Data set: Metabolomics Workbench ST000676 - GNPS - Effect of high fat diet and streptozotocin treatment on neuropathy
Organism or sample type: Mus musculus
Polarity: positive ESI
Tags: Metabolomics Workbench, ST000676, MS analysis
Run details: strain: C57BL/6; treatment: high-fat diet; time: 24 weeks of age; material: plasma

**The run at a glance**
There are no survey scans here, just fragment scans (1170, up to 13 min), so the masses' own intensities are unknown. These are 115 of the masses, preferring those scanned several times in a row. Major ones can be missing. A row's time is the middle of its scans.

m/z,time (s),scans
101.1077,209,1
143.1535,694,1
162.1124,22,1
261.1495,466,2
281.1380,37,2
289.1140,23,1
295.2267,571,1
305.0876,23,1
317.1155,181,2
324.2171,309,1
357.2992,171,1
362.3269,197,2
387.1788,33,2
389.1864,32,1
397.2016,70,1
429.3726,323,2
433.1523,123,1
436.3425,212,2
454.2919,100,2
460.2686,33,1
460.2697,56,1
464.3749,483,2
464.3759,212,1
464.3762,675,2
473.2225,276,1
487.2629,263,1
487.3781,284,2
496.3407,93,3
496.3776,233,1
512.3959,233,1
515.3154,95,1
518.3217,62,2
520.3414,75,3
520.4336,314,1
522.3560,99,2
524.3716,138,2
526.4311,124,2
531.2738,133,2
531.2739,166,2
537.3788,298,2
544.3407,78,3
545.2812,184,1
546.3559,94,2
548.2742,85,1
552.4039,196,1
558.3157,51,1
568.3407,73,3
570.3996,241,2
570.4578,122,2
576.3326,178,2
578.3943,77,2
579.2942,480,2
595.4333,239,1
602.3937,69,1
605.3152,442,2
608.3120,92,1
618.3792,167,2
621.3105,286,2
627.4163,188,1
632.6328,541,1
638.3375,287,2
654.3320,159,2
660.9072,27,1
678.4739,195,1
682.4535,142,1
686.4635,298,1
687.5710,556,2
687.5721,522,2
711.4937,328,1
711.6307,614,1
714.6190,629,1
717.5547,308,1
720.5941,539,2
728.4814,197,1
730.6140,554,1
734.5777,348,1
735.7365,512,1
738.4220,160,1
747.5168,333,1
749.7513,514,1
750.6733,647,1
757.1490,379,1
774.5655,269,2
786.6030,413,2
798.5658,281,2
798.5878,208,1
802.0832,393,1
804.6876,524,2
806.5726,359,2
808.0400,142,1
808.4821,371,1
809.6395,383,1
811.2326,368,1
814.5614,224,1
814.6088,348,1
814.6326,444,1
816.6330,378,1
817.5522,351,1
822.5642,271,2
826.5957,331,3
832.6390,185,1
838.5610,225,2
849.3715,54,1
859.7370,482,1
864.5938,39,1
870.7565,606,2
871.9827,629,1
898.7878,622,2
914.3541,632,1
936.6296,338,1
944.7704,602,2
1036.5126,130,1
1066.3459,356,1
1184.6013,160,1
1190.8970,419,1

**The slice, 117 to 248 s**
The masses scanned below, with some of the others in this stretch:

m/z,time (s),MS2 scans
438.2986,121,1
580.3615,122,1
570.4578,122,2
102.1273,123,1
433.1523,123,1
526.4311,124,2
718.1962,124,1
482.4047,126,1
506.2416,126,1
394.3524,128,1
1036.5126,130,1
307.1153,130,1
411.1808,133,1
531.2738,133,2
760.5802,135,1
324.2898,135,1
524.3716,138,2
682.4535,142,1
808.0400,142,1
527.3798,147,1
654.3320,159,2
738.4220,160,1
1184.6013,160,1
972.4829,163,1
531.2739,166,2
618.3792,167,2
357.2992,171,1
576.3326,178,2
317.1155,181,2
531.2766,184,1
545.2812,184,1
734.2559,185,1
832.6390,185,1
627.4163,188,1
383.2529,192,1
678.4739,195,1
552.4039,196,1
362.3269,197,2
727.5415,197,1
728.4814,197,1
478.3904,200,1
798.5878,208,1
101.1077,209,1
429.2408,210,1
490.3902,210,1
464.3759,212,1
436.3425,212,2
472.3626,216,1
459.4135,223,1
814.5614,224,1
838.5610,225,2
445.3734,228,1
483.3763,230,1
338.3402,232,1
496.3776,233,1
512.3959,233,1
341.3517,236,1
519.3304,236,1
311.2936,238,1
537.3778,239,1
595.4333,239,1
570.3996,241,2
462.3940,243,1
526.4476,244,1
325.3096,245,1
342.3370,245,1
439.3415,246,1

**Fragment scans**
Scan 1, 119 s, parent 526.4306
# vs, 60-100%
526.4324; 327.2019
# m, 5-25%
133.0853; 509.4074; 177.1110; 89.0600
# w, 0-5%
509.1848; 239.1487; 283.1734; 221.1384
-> Likely formula C27H56O8 ([M+NH4]+, ion C27H60NO8+). Class: Organooxygen compounds.
Assigned peaks: 239.1487 C10H23O6+ | 283.1734 C12H27O7+ | 327.2019 C14H31O8+ | 526.4324 precursor

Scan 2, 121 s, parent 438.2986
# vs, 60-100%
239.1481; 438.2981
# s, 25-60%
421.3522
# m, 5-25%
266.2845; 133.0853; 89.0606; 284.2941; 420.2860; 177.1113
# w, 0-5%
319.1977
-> Ion formula probably C21H45NO6P+.

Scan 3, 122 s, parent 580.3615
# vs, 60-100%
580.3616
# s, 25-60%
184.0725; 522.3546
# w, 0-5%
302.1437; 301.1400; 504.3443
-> Tentative formulas, best first: C28H55NO9P+ 0.79. If right, neutral C28H54NO9P, [M+H]+. Assuming C28H55NO9P+: fragments: 522.3546 C26H53NO7P+, 504.3443 C26H51NO6P+, 301.1400 C11H26O7P+, 184.0725 C5H15NO4P+.

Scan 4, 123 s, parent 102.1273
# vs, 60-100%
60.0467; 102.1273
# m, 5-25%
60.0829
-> Ion formula probably C6H16N+.

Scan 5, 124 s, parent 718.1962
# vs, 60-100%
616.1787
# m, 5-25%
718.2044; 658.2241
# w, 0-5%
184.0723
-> Tentative formulas, best first: C37H36NO12S+ 0.46.

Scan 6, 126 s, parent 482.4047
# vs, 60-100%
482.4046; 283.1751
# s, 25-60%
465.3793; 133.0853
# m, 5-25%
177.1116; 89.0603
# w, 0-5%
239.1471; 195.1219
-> Likely formula C25H52O7 ([M+NH4]+, ion C25H56NO7+). Class: Organooxygen compounds.
Assigned peaks: 283.1751 C12H27O7+ | 465.3793 C25H53O7+ | 482.4046 precursor
Chance of each structure for C25H52O7 [M+NH4]+: CCCCCCCCCCCCCOCCOCCOCCOCCOCCOCCO: 0.22 | CCCCCCCCCCCC(C)OCCOCCOCCOCCOCCOCCO (in silico): 0.10 | not listed: 0.68

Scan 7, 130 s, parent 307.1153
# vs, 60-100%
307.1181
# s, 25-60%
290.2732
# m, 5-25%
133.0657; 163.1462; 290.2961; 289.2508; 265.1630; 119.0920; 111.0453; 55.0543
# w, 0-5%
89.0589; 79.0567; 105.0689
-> By mass alone: 105.0689 C8H9+, 89.0589 C4H9O2+, 55.0543 C4H7+.

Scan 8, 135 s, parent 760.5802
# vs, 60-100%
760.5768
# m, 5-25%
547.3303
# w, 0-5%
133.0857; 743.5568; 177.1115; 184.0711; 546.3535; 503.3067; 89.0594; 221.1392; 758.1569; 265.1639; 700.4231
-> Tentatively CCCCCCCCCCCCCCOCCOCCOCCOCCOCCOCCOCCOCCOCCOCCOCCOCCO or a related isomer (C38H78O13, [M+NH4]+).
Assigned peaks: 89.0594 C4H9O2+ | 133.0857 C6H13O3+ | 177.1115 C8H17O4+ | 221.1392 C10H21O5+ | 265.1639 C12H25O6+ | 503.3067 C22H47O12+ | 547.3303 C24H51O13+ | 760.5768 precursor

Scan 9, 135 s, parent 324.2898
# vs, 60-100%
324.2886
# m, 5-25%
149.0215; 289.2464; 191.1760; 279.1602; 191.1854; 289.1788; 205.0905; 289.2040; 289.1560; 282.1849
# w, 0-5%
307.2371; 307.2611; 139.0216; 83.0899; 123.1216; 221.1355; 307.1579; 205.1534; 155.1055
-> Ion formula probably C20H38NO2+.

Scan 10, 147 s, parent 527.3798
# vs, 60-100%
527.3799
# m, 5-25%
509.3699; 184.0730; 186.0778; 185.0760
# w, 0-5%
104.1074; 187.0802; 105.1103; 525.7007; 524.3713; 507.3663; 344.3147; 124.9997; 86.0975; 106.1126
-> Neutral losses: H2O to 509.3699. By mass alone: 104.1074 C5H14NO+. Tentative formulas, best first: C25H56N2O7P+ 0.13.

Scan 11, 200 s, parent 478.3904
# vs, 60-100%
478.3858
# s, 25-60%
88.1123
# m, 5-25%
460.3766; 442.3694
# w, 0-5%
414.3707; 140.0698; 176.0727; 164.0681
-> The ion is C29H52NO4+.
Assigned peaks: 88.1123 C5H14N+ | 140.0698 C7H10NO2+ | 414.3707 C28H48NO+ | 442.3694 C29H48NO2+ | 460.3766 C29H50NO3+ | 478.3858 precursor

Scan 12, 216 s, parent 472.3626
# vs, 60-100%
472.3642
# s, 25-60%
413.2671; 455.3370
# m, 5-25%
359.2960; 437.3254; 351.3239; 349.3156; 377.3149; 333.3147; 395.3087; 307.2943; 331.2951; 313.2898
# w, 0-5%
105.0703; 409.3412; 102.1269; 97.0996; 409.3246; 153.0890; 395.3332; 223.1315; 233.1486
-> Neutral losses: H2O + NH3 to 437.3254. By mass alone: 105.0703 C8H9+, 102.1269 C6H16N+.

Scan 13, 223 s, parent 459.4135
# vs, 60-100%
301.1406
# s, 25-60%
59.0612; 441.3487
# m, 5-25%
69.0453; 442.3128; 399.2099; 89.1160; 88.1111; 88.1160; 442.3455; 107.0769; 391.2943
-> By mass alone: 88.1111 C5H14N+, 69.0453 C3H5N2+, 59.0612 C2H7N2+.

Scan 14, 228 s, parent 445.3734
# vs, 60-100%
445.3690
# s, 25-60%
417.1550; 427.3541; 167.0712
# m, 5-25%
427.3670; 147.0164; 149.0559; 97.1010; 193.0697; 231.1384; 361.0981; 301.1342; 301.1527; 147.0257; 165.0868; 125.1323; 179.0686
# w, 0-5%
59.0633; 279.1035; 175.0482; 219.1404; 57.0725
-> By mass alone: 125.1323 C9H17+, 97.1010 C7H13+.

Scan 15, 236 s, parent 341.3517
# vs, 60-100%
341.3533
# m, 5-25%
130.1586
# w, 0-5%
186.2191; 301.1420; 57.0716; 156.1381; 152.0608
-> Likely formula C21H44N2O ([M+H]+, ion C21H45N2O+).
Assigned peaks: 130.1586 C8H20N+ | 156.1381 C9H18NO+ | 341.3533 precursor
Chance of each structure for C21H44N2O [M+H]+: 1,1-dibutyl-3-dodecylurea, CCCCCCCCCCCCNC(=O)N(CCCC)CCCC: 0.46 | not listed: 0.54

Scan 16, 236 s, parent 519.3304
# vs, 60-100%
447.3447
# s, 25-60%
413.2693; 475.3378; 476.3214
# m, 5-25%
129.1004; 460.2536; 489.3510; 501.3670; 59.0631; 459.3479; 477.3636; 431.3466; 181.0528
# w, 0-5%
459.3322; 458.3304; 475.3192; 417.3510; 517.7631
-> Neutral losses: HNCO to 476.3214, CO2 to 475.3378, C3H9N to 460.2536.

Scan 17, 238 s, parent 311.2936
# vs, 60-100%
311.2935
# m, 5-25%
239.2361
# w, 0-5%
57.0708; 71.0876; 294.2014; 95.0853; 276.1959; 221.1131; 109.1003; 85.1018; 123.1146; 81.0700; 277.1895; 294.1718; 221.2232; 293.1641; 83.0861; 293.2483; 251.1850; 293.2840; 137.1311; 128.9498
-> The ion is C20H39O2+. Class: Fatty Acyls.
Assigned peaks: 57.0708 C4H9+ | 81.0700 C6H9+ | 83.0861 C6H11+ | 85.1018 C6H13+ | 95.0853 C7H11+ | 109.1003 C8H13+ | 239.2361 C16H31O+ | 293.2840 C20H37O+ | 311.2935 precursor
Chance of each structure for C20H40O3 [M+H-H2O]+: 3-hydroxybutyl hexadecanoate, CCCCCCCCCCCCCCCC(=O)OCCC(C)O: 0.08 | 2-hydroxybutyl hexadecanoate, CCCCCCCCCCCCCCCC(=O)OCC(O)CC: 0.06 | not listed: 0.86

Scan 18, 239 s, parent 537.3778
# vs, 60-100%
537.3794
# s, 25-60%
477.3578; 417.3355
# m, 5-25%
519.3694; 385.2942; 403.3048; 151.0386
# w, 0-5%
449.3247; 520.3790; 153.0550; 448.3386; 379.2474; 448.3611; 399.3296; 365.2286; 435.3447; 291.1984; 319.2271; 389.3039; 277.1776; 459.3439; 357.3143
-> Ion formula probably C31H53O7+.
Assigned peaks: 151.0386 C8H7O3+ | 153.0550 C8H9O3+ | 379.2474 C22H35O5+ | 385.2942 C22H41O5+ | 403.3048 C22H43O6+ | 417.3355 C27H45O3+ | 449.3247 C27H45O5+ | 477.3578 C29H49O5+ | 519.3694 C31H51O6+ | 537.3794 precursor

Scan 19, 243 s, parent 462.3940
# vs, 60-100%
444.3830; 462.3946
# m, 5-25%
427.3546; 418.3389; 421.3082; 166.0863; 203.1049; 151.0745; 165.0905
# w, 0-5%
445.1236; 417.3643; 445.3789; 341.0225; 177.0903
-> Ion formula probably C29H52NO3+. Another ion of the same compound would help confirm this.
Assigned peaks: 151.0745 C9H11O2+ | 165.0905 C10H13O2+ | 166.0863 C9H12NO2+ | 427.3546 C29H47O2+ | 444.3830 C29H50NO2+ | 462.3946 precursor

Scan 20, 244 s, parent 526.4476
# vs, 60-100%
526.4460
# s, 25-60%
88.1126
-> By mass alone: 88.1126 C5H14N+. Tentative formulas, best first: C31H60NO5+ 0.59.

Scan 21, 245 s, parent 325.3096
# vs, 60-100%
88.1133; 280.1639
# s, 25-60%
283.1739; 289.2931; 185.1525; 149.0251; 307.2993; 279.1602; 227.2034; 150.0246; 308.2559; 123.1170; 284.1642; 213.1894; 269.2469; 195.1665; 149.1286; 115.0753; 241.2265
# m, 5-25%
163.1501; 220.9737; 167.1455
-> The ion is C21H41O2+. This scan alone may not settle the call.

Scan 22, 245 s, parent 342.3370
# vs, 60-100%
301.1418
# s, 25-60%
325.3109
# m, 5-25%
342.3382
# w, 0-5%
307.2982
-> Ion formula probably C21H44NO2+. Another ion of the same compound would help confirm this. Much of the strong signal is not assigned to this ion.

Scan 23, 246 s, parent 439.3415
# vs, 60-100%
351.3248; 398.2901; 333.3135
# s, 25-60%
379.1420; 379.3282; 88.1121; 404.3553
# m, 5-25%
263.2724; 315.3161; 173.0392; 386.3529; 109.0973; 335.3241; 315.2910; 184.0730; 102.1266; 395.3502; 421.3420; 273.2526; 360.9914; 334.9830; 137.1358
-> Neutral losses: CO2 to 395.3502. By mass alone: 88.1121 C5H14N+.

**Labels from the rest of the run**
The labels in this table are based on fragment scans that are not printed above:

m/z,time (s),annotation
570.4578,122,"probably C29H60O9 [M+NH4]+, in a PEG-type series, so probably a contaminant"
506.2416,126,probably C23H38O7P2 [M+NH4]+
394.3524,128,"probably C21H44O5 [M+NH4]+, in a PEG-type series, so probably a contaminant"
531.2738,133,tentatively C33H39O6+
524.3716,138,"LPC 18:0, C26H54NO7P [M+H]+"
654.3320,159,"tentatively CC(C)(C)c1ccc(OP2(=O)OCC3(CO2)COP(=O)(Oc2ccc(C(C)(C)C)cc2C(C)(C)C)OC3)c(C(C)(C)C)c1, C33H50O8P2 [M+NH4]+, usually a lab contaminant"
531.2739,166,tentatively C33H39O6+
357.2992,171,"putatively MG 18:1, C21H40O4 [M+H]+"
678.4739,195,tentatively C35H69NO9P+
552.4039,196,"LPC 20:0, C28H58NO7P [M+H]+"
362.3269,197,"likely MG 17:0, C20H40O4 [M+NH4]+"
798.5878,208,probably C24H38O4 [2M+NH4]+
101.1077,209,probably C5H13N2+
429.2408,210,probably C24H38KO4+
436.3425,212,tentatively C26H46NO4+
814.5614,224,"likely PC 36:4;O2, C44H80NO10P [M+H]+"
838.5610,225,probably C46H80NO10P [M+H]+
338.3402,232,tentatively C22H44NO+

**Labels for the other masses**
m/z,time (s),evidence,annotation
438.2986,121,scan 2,tentatively C21H45NO6P+
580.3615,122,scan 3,unlabelled
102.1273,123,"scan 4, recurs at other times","tentatively C6H16N+ (perhaps background, or a peak's tail)"
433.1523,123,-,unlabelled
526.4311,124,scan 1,"probably C27H56O8 [M+NH4]+, in a PEG-type series, so probably a contaminant"
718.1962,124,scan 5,unlabelled
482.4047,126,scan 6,"probably C25H52O7 [M+NH4]+, in a PEG-type series, so probably a contaminant"
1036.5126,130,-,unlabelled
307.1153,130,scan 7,unlabelled
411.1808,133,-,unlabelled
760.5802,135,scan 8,"tentatively CCCCCCCCCCCCCCOCCOCCOCCOCCOCCOCCOCCOCCOCCOCCOCCOCCO or an isomer, C38H78O13 [M+NH4]+, usually a lab contaminant"
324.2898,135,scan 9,tentatively C20H38NO2+
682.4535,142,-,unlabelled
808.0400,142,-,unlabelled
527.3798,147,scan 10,unlabelled
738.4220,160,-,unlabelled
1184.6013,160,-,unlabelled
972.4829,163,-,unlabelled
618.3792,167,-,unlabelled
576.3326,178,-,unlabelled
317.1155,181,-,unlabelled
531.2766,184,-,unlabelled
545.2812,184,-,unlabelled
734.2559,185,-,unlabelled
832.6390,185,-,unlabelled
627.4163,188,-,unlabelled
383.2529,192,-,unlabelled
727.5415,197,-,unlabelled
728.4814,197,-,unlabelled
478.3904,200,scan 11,C29H52NO4+
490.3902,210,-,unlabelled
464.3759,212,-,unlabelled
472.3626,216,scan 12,unlabelled
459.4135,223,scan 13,unlabelled
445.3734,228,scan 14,unlabelled
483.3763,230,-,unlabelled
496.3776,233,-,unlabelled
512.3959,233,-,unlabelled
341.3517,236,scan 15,probably C21H44N2O [M+H]+
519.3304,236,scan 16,unlabelled
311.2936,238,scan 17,C20H39O2+
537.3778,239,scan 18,tentatively C31H53O7+
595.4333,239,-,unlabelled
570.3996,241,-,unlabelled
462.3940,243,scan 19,tentatively C29H52NO3+
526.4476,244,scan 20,unlabelled
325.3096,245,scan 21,probably C21H41O2+
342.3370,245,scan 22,tentatively C21H44NO2+ (the spectrum may be mixed)
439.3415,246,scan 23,unlabelled